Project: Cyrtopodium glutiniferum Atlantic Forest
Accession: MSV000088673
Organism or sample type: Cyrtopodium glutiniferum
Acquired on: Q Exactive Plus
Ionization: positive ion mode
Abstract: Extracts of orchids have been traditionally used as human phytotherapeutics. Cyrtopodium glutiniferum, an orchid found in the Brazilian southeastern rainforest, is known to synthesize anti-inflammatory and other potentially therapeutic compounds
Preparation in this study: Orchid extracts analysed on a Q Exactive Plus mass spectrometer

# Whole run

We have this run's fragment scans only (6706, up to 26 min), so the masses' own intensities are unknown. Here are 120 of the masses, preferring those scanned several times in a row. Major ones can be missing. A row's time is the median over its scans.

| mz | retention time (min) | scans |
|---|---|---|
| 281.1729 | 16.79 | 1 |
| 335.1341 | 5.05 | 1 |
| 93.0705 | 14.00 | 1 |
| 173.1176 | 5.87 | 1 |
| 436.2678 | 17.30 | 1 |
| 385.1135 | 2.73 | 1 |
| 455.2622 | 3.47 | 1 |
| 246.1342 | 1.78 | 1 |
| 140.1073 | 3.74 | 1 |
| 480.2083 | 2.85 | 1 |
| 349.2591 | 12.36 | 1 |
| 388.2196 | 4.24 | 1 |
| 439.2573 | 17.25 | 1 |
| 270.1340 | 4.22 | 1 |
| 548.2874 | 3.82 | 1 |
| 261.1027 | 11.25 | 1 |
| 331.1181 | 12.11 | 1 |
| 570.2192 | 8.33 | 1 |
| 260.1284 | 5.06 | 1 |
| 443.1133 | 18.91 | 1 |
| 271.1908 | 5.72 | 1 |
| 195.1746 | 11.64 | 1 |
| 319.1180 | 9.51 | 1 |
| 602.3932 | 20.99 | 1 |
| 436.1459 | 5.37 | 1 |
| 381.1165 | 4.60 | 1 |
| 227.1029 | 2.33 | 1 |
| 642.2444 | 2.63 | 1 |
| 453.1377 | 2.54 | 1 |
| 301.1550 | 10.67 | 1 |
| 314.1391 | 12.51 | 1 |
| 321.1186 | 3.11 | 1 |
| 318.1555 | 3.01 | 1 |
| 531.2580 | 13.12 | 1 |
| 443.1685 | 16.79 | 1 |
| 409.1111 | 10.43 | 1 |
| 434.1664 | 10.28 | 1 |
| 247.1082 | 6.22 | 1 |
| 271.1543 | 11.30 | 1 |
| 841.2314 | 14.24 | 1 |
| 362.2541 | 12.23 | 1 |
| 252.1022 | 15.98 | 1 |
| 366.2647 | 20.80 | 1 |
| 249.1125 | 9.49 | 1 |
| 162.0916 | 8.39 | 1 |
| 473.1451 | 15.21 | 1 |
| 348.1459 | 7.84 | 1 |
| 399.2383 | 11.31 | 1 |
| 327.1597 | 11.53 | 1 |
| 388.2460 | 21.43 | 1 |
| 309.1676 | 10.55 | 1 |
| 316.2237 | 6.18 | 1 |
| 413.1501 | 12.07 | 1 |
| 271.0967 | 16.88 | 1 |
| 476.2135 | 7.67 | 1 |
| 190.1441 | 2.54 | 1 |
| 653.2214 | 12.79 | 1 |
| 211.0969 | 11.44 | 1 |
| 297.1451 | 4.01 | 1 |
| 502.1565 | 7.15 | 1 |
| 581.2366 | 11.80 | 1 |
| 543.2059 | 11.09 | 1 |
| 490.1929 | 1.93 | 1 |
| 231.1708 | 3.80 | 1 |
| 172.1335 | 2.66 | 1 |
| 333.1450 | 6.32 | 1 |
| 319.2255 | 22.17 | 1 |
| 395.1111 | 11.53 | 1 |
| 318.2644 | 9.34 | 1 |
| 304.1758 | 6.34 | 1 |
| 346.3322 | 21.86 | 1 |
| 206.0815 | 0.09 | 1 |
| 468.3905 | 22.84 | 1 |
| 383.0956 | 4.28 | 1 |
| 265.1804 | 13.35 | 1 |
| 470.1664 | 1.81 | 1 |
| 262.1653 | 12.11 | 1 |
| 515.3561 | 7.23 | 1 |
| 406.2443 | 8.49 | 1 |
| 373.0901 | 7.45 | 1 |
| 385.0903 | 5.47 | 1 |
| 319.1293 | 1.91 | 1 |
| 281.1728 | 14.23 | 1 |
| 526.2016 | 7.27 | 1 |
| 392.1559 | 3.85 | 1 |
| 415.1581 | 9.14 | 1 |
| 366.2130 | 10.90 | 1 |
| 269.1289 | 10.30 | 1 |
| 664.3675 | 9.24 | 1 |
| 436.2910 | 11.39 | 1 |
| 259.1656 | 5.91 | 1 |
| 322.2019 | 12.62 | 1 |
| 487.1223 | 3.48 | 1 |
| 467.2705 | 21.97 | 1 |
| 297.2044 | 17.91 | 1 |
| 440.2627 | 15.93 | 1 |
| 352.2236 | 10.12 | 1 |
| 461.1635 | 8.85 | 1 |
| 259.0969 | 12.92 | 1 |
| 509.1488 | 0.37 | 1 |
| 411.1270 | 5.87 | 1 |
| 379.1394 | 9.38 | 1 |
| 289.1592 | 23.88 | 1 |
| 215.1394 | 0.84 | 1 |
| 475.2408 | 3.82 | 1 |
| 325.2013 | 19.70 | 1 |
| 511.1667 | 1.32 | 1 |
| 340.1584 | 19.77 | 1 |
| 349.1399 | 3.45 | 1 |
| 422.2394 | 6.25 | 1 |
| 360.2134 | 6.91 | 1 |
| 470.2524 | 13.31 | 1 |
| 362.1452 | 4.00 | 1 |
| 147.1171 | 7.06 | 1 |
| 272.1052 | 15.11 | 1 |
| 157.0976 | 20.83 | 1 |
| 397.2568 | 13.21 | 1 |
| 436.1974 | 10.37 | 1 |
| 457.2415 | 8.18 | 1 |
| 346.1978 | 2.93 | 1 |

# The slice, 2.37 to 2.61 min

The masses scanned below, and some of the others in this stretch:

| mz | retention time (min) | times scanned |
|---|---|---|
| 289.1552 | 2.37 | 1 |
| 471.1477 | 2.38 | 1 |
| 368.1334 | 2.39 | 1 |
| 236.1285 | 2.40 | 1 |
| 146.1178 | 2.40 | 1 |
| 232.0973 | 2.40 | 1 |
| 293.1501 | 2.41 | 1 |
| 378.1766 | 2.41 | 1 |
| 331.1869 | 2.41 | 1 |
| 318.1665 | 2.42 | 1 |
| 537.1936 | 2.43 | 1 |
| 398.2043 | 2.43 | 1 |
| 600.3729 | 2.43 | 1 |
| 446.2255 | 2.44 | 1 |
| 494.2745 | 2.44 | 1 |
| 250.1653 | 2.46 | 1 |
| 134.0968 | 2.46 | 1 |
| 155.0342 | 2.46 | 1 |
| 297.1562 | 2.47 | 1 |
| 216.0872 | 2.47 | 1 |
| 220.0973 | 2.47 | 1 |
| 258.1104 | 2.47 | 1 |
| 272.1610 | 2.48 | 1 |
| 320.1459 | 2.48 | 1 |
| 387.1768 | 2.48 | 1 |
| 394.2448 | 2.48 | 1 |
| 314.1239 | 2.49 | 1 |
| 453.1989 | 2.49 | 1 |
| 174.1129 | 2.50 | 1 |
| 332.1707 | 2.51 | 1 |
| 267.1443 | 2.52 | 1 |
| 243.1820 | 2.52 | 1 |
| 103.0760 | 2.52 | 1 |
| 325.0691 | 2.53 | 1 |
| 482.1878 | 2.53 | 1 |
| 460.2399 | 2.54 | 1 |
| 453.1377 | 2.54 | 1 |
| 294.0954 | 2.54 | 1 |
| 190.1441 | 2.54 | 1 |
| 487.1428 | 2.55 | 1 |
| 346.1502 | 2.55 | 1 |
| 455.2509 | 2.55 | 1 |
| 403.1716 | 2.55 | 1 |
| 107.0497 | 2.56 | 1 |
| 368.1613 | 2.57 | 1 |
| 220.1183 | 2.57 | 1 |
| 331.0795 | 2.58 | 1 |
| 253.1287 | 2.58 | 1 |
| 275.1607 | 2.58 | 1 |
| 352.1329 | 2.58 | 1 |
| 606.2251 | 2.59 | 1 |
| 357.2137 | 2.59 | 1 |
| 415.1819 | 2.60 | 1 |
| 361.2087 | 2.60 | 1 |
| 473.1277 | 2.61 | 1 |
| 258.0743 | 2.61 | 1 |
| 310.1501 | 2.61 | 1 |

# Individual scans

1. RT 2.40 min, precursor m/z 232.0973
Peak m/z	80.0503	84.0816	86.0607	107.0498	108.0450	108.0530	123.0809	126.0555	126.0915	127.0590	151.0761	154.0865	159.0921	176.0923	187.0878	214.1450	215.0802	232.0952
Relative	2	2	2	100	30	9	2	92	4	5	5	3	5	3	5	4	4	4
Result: Ion C13H14NO3+, likely [M+H]+ of C13H13NO3; structure open. Confidence 0.82.
Peaks: 107.0498 = C7H7O+; 108.0450 = C6H6NO+; 126.0555 = C6H8NO2+; 151.0761 = C9H11O2+

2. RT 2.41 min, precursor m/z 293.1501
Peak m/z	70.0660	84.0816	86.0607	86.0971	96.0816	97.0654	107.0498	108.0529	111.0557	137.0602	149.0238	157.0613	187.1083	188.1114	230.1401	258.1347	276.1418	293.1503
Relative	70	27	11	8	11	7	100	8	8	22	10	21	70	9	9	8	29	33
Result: Tentative composition C15H21N2O4+. The call may need more than this one scan. Confidence 0.56.
Peaks: 70.0660 = C4H8N+; 84.0816 = C5H10N+; 86.0607 = C4H8NO+; 86.0971 = C5H12N+; 96.0816 = C6H10N+; 97.0654 = C6H9O+; 107.0498 = C7H7O+; 111.0557 = C5H7N2O+; 137.0602 = C8H9O2+; 149.0238 = C8H5O3+; 157.0613 = C6H9N2O3+; 187.1083 = C8H15N2O3+; 293.1503 = C15H21N2O4+ precursor

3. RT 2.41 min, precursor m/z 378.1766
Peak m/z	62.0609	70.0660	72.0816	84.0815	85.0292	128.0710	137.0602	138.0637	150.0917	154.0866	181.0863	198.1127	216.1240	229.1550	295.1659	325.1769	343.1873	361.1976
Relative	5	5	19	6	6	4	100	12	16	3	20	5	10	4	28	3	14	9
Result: Tentative composition C16H28NO9+. Confidence 0.54.
Peaks: 85.0292 = C4H5O2+; 137.0602 = C8H9O2+; 150.0917 = C9H12NO+; 181.0863 = C10H13O3+; 198.1127 = C10H16NO3+; 216.1240 = C10H18NO4+
Ranked candidates for C16H24O9 [M+NH4]+: COc1cc(OC2OC(CO)C(O)C(O)C2O)ccc1CC(O)CO, p=0.18; COc1cc(CC(O)CO)ccc1OC1OC(CO)C(O)C(O)C1O, p=0.03; other, p=0.79

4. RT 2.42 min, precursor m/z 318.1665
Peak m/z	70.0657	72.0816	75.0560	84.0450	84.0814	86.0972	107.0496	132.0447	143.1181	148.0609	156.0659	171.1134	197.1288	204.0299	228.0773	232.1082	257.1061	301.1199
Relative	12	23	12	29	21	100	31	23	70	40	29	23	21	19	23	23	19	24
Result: Tentative composition C13H24N3O6+. Confidence 0.82.
Peaks: 70.0657 = C4H8N+; 72.0816 = C4H10N+; 75.0560 = C2H7N2O+; 84.0450 = C4H6NO+; 84.0814 = C5H10N+; 86.0972 = C5H12N+; 107.0496 = C7H7O+; 132.0447 = C8H6NO+; 143.1181 = C7H15N2O+; 148.0609 = C5H10NO4+; 156.0659 = C7H10NO3+; 171.1134 = C8H15N2O2+; 197.1288 = C10H17N2O2+
Ranked candidates for C13H23N3O6 [M+H]+: Leu-Gly-Glu, CC(C)CC(N)C(=O)NCC(=O)NC(CCC(=O)O)C(=O)O, p=0.18; Gly-Leu-Glu, CC(C)CC(NC(=O)CN)C(=O)NC(CCC(=O)O)C(=O)O, p=0.18; Gly-Ile-Glu, CCC(C)C(NC(=O)CN)C(=O)NC(CCC(=O)O)C(=O)O, p=0.07; other, p=0.57

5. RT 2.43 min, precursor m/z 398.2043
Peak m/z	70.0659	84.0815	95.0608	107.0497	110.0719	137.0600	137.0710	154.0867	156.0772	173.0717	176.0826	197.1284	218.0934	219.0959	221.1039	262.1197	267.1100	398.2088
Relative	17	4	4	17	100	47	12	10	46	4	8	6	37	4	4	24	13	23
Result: Ion C17H28N5O6+, likely [M+H]+ of C17H27N5O6; structure open. Confidence 0.81.
Peaks: 70.0659 = C4H8N+; 107.0497 = C7H7O+; 110.0719 = C5H8N3+; 137.0600 = C8H9O2+; 137.0710 = C7H9N2O+; 154.0867 = C8H12NO2+; 156.0772 = C6H10N3O2+; 176.0826 = C9H10N3O+; 218.0934 = C11H12N3O2+; 262.1197 = C13H16N3O3+; 267.1100 = C11H15N4O4+; 398.2088 = C17H28N5O6+ precursor

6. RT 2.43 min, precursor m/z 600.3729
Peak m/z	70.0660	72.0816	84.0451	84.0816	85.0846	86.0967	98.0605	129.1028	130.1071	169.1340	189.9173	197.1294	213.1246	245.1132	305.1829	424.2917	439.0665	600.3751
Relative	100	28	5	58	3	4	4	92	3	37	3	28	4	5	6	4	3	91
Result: Tentative composition C27H50N7O8+. Confidence 0.64.
Peaks: 70.0660 = C4H8N+; 72.0816 = C4H10N+; 84.0451 = C4H6NO+; 84.0816 = C5H10N+; 129.1028 = C6H13N2O+; 169.1340 = C9H17N2O+; 197.1294 = C10H17N2O2+; 213.1246 = C10H17N2O3+; 305.1829 = C12H25N4O5+; 600.3751 = C27H50N7O8+ precursor

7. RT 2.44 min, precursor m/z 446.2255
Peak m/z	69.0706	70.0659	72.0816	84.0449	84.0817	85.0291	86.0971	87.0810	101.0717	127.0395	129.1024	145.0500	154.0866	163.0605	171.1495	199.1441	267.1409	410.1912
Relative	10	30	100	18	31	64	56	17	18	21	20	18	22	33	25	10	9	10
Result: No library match. Candidate ion formulas, none certain: C18H32N5O8+ 0.16. By mass alone: 154.0866 C8H12NO2+, 145.0500 C6H9O4+, 127.0395 C6H7O3+, 101.0717 C4H9N2O+, 87.0810 C5H11O+, 86.0971 C5H12N+, 85.0291 C4H5O2+, 84.0817 C5H10N+, 84.0449 C4H6NO+, 72.0816 C4H10N+, 70.0659 C4H8N+, 69.0706 C5H9+.

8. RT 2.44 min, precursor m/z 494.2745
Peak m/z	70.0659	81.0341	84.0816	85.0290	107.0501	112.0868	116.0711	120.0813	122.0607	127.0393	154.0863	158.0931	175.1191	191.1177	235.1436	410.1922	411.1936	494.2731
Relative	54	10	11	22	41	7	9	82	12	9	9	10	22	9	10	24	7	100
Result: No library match. No formula scored well. By mass alone: 158.0931 C6H12N3O2+, 127.0393 C6H7O3+, 122.0607 C7H8NO+, 120.0813 C8H10N+, 116.0711 C5H10NO2+, 107.0501 C7H7O+, 85.0290 C4H5O2+, 84.0816 C5H10N+, 81.0341 C5H5O+, 70.0659 C4H8N+.

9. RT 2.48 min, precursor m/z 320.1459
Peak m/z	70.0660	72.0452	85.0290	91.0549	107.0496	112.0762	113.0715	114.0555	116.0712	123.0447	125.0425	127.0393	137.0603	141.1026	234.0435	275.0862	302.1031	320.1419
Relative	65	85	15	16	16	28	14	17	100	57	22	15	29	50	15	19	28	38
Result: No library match. No formula scored well. By mass alone: 141.1026 C7H13N2O+, 127.0393 C6H7O3+, 123.0447 C7H7O2+, 116.0712 C5H10NO2+, 114.0555 C5H8NO2+, 113.0715 C5H9N2O+, 112.0762 C6H10NO+, 107.0496 C7H7O+, 91.0549 C7H7+, 85.0290 C4H5O2+, 72.0452 C3H6NO+.

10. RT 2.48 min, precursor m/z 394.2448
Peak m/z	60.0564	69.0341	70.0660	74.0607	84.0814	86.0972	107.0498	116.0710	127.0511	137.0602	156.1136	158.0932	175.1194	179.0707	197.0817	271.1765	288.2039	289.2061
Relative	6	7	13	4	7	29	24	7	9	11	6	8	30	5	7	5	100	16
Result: Tentative composition C19H32N5O4+. Confidence 0.52.
Peaks: 69.0341 = C4H5O+; 70.0660 = C4H8N+; 74.0607 = C3H8NO+; 84.0814 = C5H10N+; 86.0972 = C5H12N+; 107.0498 = C7H7O+; 116.0710 = C5H10NO2+; 127.0511 = C5H7N2O2+; 137.0602 = C8H9O2+; 156.1136 = C7H14N3O+; 158.0932 = C6H12N3O2+; 175.1194 = C6H15N4O2+; 179.0707 = C10H11O3+; 197.0817 = C10H13O4+; 288.2039 = C12H26N5O3+

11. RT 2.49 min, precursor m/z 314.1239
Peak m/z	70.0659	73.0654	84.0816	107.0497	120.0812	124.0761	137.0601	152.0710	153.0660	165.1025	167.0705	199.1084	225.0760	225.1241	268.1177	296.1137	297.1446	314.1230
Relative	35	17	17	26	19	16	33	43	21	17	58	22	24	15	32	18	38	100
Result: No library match. No formula scored well. Precursor loses H2O to 296.1137, C6H10O5 to 152.0710. By mass alone: 152.0710 C8H10NO2+, 124.0761 C7H10NO+, 120.0812 C8H10N+, 107.0497 C7H7O+, 84.0816 C5H10N+, 73.0654 C4H9O+, 70.0659 C4H8N+.

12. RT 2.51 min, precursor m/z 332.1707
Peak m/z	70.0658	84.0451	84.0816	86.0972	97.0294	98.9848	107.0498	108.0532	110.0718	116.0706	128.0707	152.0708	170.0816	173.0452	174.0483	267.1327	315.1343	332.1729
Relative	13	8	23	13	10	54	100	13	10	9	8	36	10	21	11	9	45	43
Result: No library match. No formula scored well. By mass alone: 173.0452 C7H9O5+, 170.0816 C8H12NO3+, 110.0718 C5H8N3+, 107.0498 C7H7O+, 97.0294 C5H5O2+, 86.0972 C5H12N+, 84.0816 C5H10N+, 84.0451 C4H6NO+, 70.0658 C4H8N+.

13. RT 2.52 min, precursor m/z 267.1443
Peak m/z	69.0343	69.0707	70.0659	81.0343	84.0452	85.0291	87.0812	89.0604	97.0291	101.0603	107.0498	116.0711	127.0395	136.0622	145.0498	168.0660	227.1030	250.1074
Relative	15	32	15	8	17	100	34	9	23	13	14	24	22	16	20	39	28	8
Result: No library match. No formula scored well. Precursor loses C6H12O6 to 87.0812. By mass alone: 168.0660 C8H10NO3+, 116.0711 C5H10NO2+, 101.0603 C5H9O2+, 89.0604 C4H9O2+, 87.0812 C5H11O+, 84.0452 C4H6NO+, 70.0659 C4H8N+, 69.0707 C5H9+.

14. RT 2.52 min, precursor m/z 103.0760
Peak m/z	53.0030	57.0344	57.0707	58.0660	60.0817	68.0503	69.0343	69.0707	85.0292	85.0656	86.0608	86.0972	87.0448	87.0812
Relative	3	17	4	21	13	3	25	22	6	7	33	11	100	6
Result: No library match. No formula scored well. Precursor loses C2H6O to 57.0344. By mass alone: 87.0812 C5H11O+, 87.0448 C4H7O2+, 85.0656 C5H9O+, 69.0707 C5H9+.

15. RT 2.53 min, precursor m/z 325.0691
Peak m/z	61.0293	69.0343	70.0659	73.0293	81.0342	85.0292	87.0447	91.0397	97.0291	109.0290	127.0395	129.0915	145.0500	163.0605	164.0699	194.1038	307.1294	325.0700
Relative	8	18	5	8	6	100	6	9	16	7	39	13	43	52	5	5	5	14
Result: Tentative composition C13H18KO7+. This ion alone may not settle the call. Confidence 0.68.
Peaks: 61.0293 = C2H5O2+; 69.0343 = C4H5O+; 73.0293 = C3H5O2+; 81.0342 = C5H5O+; 85.0292 = C4H5O2+; 87.0447 = C4H7O2+; 91.0397 = C3H7O3+; 97.0291 = C5H5O2+; 109.0290 = C6H5O2+; 127.0395 = C6H7O3+; 129.0915 = C7H13O2+; 145.0500 = C6H9O4+; 163.0605 = C6H11O5+; 325.0700 = C13H18KO7+ precursor

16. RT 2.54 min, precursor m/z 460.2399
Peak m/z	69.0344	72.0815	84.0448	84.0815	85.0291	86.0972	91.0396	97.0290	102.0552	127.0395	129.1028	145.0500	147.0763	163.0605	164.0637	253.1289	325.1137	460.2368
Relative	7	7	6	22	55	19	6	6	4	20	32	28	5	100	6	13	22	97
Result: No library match. No formula scored well. By mass alone: 145.0500 C6H9O4+, 129.1028 C6H13N2O+, 127.0395 C6H7O3+, 97.0290 C5H5O2+, 91.0396 C3H7O3+, 86.0972 C5H12N+, 85.0291 C4H5O2+, 84.0815 C5H10N+, 84.0448 C4H6NO+, 72.0815 C4H10N+.

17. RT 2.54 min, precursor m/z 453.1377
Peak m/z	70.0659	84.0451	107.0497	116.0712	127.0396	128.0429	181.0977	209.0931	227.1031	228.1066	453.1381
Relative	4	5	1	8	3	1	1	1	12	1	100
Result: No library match. No formula scored well. By mass alone: 127.0396 C6H7O3+, 116.0712 C5H10NO2+, 107.0497 C7H7O+, 84.0451 C4H6NO+, 70.0659 C4H8N+.

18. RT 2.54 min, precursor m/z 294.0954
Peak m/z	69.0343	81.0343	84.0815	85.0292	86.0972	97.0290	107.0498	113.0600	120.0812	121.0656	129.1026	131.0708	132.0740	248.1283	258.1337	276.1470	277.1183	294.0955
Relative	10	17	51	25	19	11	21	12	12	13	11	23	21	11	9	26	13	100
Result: Tentative composition C12H17NNaO6+. This ion alone may not settle the call. Confidence 0.75.
Peaks: 69.0343 = C4H5O+; 81.0343 = C5H5O+; 84.0815 = C5H10N+; 85.0292 = C4H5O2+; 86.0972 = C5H12N+; 97.0290 = C5H5O2+; 107.0498 = C7H7O+; 113.0600 = C6H9O2+; 120.0812 = C8H10N+; 121.0656 = C8H9O+; 131.0708 = C6H11O3+; 294.0955 = C12H17NNaO6+ precursor

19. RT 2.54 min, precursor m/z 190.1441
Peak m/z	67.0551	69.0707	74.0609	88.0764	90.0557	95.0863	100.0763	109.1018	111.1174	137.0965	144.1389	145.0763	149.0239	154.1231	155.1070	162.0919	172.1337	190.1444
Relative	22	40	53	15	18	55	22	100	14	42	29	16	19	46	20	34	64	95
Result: Ion C9H20NO3+, likely [M+H]+ of C9H19NO3; structure open. Confidence 0.92.
Peaks: 67.0551 = C5H7+; 69.0707 = C5H9+; 74.0609 = C3H8NO+; 88.0764 = C4H10NO+; 90.0557 = C3H8NO2+; 95.0863 = C7H11+; 100.0763 = C5H10NO+; 109.1018 = C8H13+; 111.1174 = C8H15+; 137.0965 = C9H13O+; 144.1389 = C8H18NO+; 154.1231 = C9H16NO+; 155.1070 = C9H15O2+; 172.1337 = C9H18NO2+; 190.1444 = C9H20NO3+ precursor

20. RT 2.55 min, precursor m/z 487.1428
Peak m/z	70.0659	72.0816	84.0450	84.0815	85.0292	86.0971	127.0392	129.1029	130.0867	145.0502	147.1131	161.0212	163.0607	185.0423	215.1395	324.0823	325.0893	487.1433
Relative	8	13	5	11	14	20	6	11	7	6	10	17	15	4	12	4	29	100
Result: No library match. No formula scored well. By mass alone: 145.0502 C6H9O4+, 130.0867 C6H12NO2+, 129.1029 C6H13N2O+, 127.0392 C6H7O3+, 86.0971 C5H12N+, 85.0292 C4H5O2+, 84.0815 C5H10N+, 84.0450 C4H6NO+, 72.0816 C4H10N+, 70.0659 C4H8N+.

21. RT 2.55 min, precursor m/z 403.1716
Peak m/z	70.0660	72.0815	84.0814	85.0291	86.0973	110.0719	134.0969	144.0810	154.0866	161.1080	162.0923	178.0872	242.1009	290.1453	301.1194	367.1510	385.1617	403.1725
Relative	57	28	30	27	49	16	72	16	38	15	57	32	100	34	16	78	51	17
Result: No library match. Candidate ion formulas, none certain: C17H27N2O9+ 0.79. The first would be C17H26N2O9 as [M+H]+. Assuming C17H27N2O9+: assigned ions: 385.1617 C17H25N2O8+, 367.1510 C17H23N2O7+, 301.1194 C16H17N2O4+, 178.0872 C10H12NO2+, 162.0923 C10H12NO+, 161.1080 C10H13N2+, 154.0866 C8H12NO2+, 144.0810 C10H10N+, 134.0969 C9H12N+, 86.0973 C5H12N+, 85.0291 C4H5O2+, 84.0814 C5H10N+, 72.0815 C4H10N+, 70.0660 C4H8N+. Precursor loses H2O to 385.1617, 2 H2O to 367.1510.

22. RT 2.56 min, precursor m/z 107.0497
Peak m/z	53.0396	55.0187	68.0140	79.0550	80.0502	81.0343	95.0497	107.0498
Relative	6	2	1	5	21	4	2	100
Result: Ion formula C7H7O+; adduct and structure open.

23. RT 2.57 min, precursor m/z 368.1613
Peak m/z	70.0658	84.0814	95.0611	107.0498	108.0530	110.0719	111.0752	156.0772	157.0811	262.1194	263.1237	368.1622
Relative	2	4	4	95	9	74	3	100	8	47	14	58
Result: Tentative composition C20H22N3O4+. The call may need more than this one scan. Confidence 0.63.
Peaks: 95.0611 = C5H7N2+; 107.0498 = C7H7O+; 110.0719 = C5H8N3+; 156.0772 = C6H10N3O2+; 262.1194 = C13H16N3O3+; 368.1622 = C20H22N3O4+ precursor
Ranked candidates for C20H21N3O4 [M+H]+: Tryptophyltyrosine, NC(Cc1c[nH]c2ccccc12)C(=O)NC(Cc1ccc(O)cc1)C(=O)O, p=0.38; other, p=0.62

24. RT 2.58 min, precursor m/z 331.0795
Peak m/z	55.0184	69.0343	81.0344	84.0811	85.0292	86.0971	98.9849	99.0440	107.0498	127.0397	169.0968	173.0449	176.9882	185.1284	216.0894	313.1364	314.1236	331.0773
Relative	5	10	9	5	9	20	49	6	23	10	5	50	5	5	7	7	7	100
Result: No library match. No formula scored well. By mass alone: 127.0397 C6H7O3+, 107.0498 C7H7O+, 86.0971 C5H12N+, 85.0292 C4H5O2+, 84.0811 C5H10N+, 81.0344 C5H5O+, 69.0343 C4H5O+, 55.0184 C3H3O+.

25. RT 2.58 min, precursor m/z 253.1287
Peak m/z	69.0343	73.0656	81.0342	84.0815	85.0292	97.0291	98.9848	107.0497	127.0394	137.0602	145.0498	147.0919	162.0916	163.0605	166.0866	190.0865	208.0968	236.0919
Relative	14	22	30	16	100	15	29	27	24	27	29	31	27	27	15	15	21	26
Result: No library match. No formula scored well. Precursor loses C6H12O6 to 73.0656. By mass alone: 84.0815 C5H10N+, 73.0656 C4H9O+.

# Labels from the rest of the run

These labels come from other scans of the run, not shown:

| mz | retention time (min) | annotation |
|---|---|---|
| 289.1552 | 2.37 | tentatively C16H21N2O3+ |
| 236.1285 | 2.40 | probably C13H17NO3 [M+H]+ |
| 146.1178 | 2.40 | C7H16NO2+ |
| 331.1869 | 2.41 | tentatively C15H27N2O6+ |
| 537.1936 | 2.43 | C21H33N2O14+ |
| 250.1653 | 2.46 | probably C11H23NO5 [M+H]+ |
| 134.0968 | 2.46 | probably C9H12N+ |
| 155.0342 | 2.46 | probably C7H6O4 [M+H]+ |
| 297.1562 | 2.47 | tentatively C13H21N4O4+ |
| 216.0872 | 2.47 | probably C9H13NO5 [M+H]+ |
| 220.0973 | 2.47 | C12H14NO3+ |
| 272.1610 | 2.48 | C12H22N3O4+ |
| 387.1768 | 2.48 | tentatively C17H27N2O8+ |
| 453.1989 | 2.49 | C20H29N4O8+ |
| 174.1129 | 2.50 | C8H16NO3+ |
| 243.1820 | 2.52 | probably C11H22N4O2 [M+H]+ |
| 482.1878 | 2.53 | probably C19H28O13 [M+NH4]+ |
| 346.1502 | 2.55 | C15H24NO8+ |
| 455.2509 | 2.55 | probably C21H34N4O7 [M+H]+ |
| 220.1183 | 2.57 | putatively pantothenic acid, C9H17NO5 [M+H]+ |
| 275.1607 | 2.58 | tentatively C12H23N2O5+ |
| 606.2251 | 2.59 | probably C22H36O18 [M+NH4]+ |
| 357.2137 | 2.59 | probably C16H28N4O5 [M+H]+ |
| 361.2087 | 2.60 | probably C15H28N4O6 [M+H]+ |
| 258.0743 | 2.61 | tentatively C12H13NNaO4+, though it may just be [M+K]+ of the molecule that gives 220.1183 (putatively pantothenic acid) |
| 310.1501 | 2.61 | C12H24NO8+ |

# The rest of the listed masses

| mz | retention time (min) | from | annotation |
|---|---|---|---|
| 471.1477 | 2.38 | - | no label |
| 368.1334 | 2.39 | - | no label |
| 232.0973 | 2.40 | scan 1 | probably C13H13NO3 [M+H]+ |
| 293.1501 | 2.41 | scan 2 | tentatively C15H21N2O4+ |
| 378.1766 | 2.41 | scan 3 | tentatively C16H28NO9+ |
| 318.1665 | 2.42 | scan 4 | tentatively C13H24N3O6+ |
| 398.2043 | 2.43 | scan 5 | probably C17H27N5O6 [M+H]+ |
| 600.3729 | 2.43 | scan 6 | tentatively C27H50N7O8+ |
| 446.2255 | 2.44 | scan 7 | no label |
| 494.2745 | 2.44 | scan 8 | no label |
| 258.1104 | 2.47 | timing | probably [M+Na]+ of the molecule that gives 236.1285 (C13H17NO3) |
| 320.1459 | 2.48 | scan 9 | no label |
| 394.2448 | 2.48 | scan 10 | tentatively C19H32N5O4+ |
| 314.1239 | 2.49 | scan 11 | no label |
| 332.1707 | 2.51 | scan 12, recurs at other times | no label (perhaps background, or a peak's tail) |
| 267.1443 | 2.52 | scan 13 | no label |
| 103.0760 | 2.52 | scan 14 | no label |
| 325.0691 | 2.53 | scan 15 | tentatively C13H18KO7+ |
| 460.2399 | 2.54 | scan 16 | no label |
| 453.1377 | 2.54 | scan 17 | no label |
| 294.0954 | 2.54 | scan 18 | tentatively C12H17NNaO6+ |
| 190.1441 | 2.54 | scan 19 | probably C9H19NO3 [M+H]+ |
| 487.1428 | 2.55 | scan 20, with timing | probably [M+Na]+ of the molecule that gives 482.1878 (C19H28O13) |
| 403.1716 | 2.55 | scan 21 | no label |
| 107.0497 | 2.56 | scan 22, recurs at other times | probably C7H7O+ (perhaps background, or a peak's tail) |
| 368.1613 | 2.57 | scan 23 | tentatively C20H22N3O4+ |
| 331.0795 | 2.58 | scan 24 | no label |
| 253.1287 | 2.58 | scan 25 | no label |
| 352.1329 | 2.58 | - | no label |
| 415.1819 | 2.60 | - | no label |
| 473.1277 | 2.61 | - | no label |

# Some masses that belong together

- At 2.40 min, 2 masses probably come from one molecule, C13H17NO3: 236.1285 [M+H]+ and 258.1104 [M+Na]+.
- At 2.53 min, 2 masses probably come from one molecule, C19H28O13: 482.1878 [M+NH4]+ and 487.1428 [M+Na]+.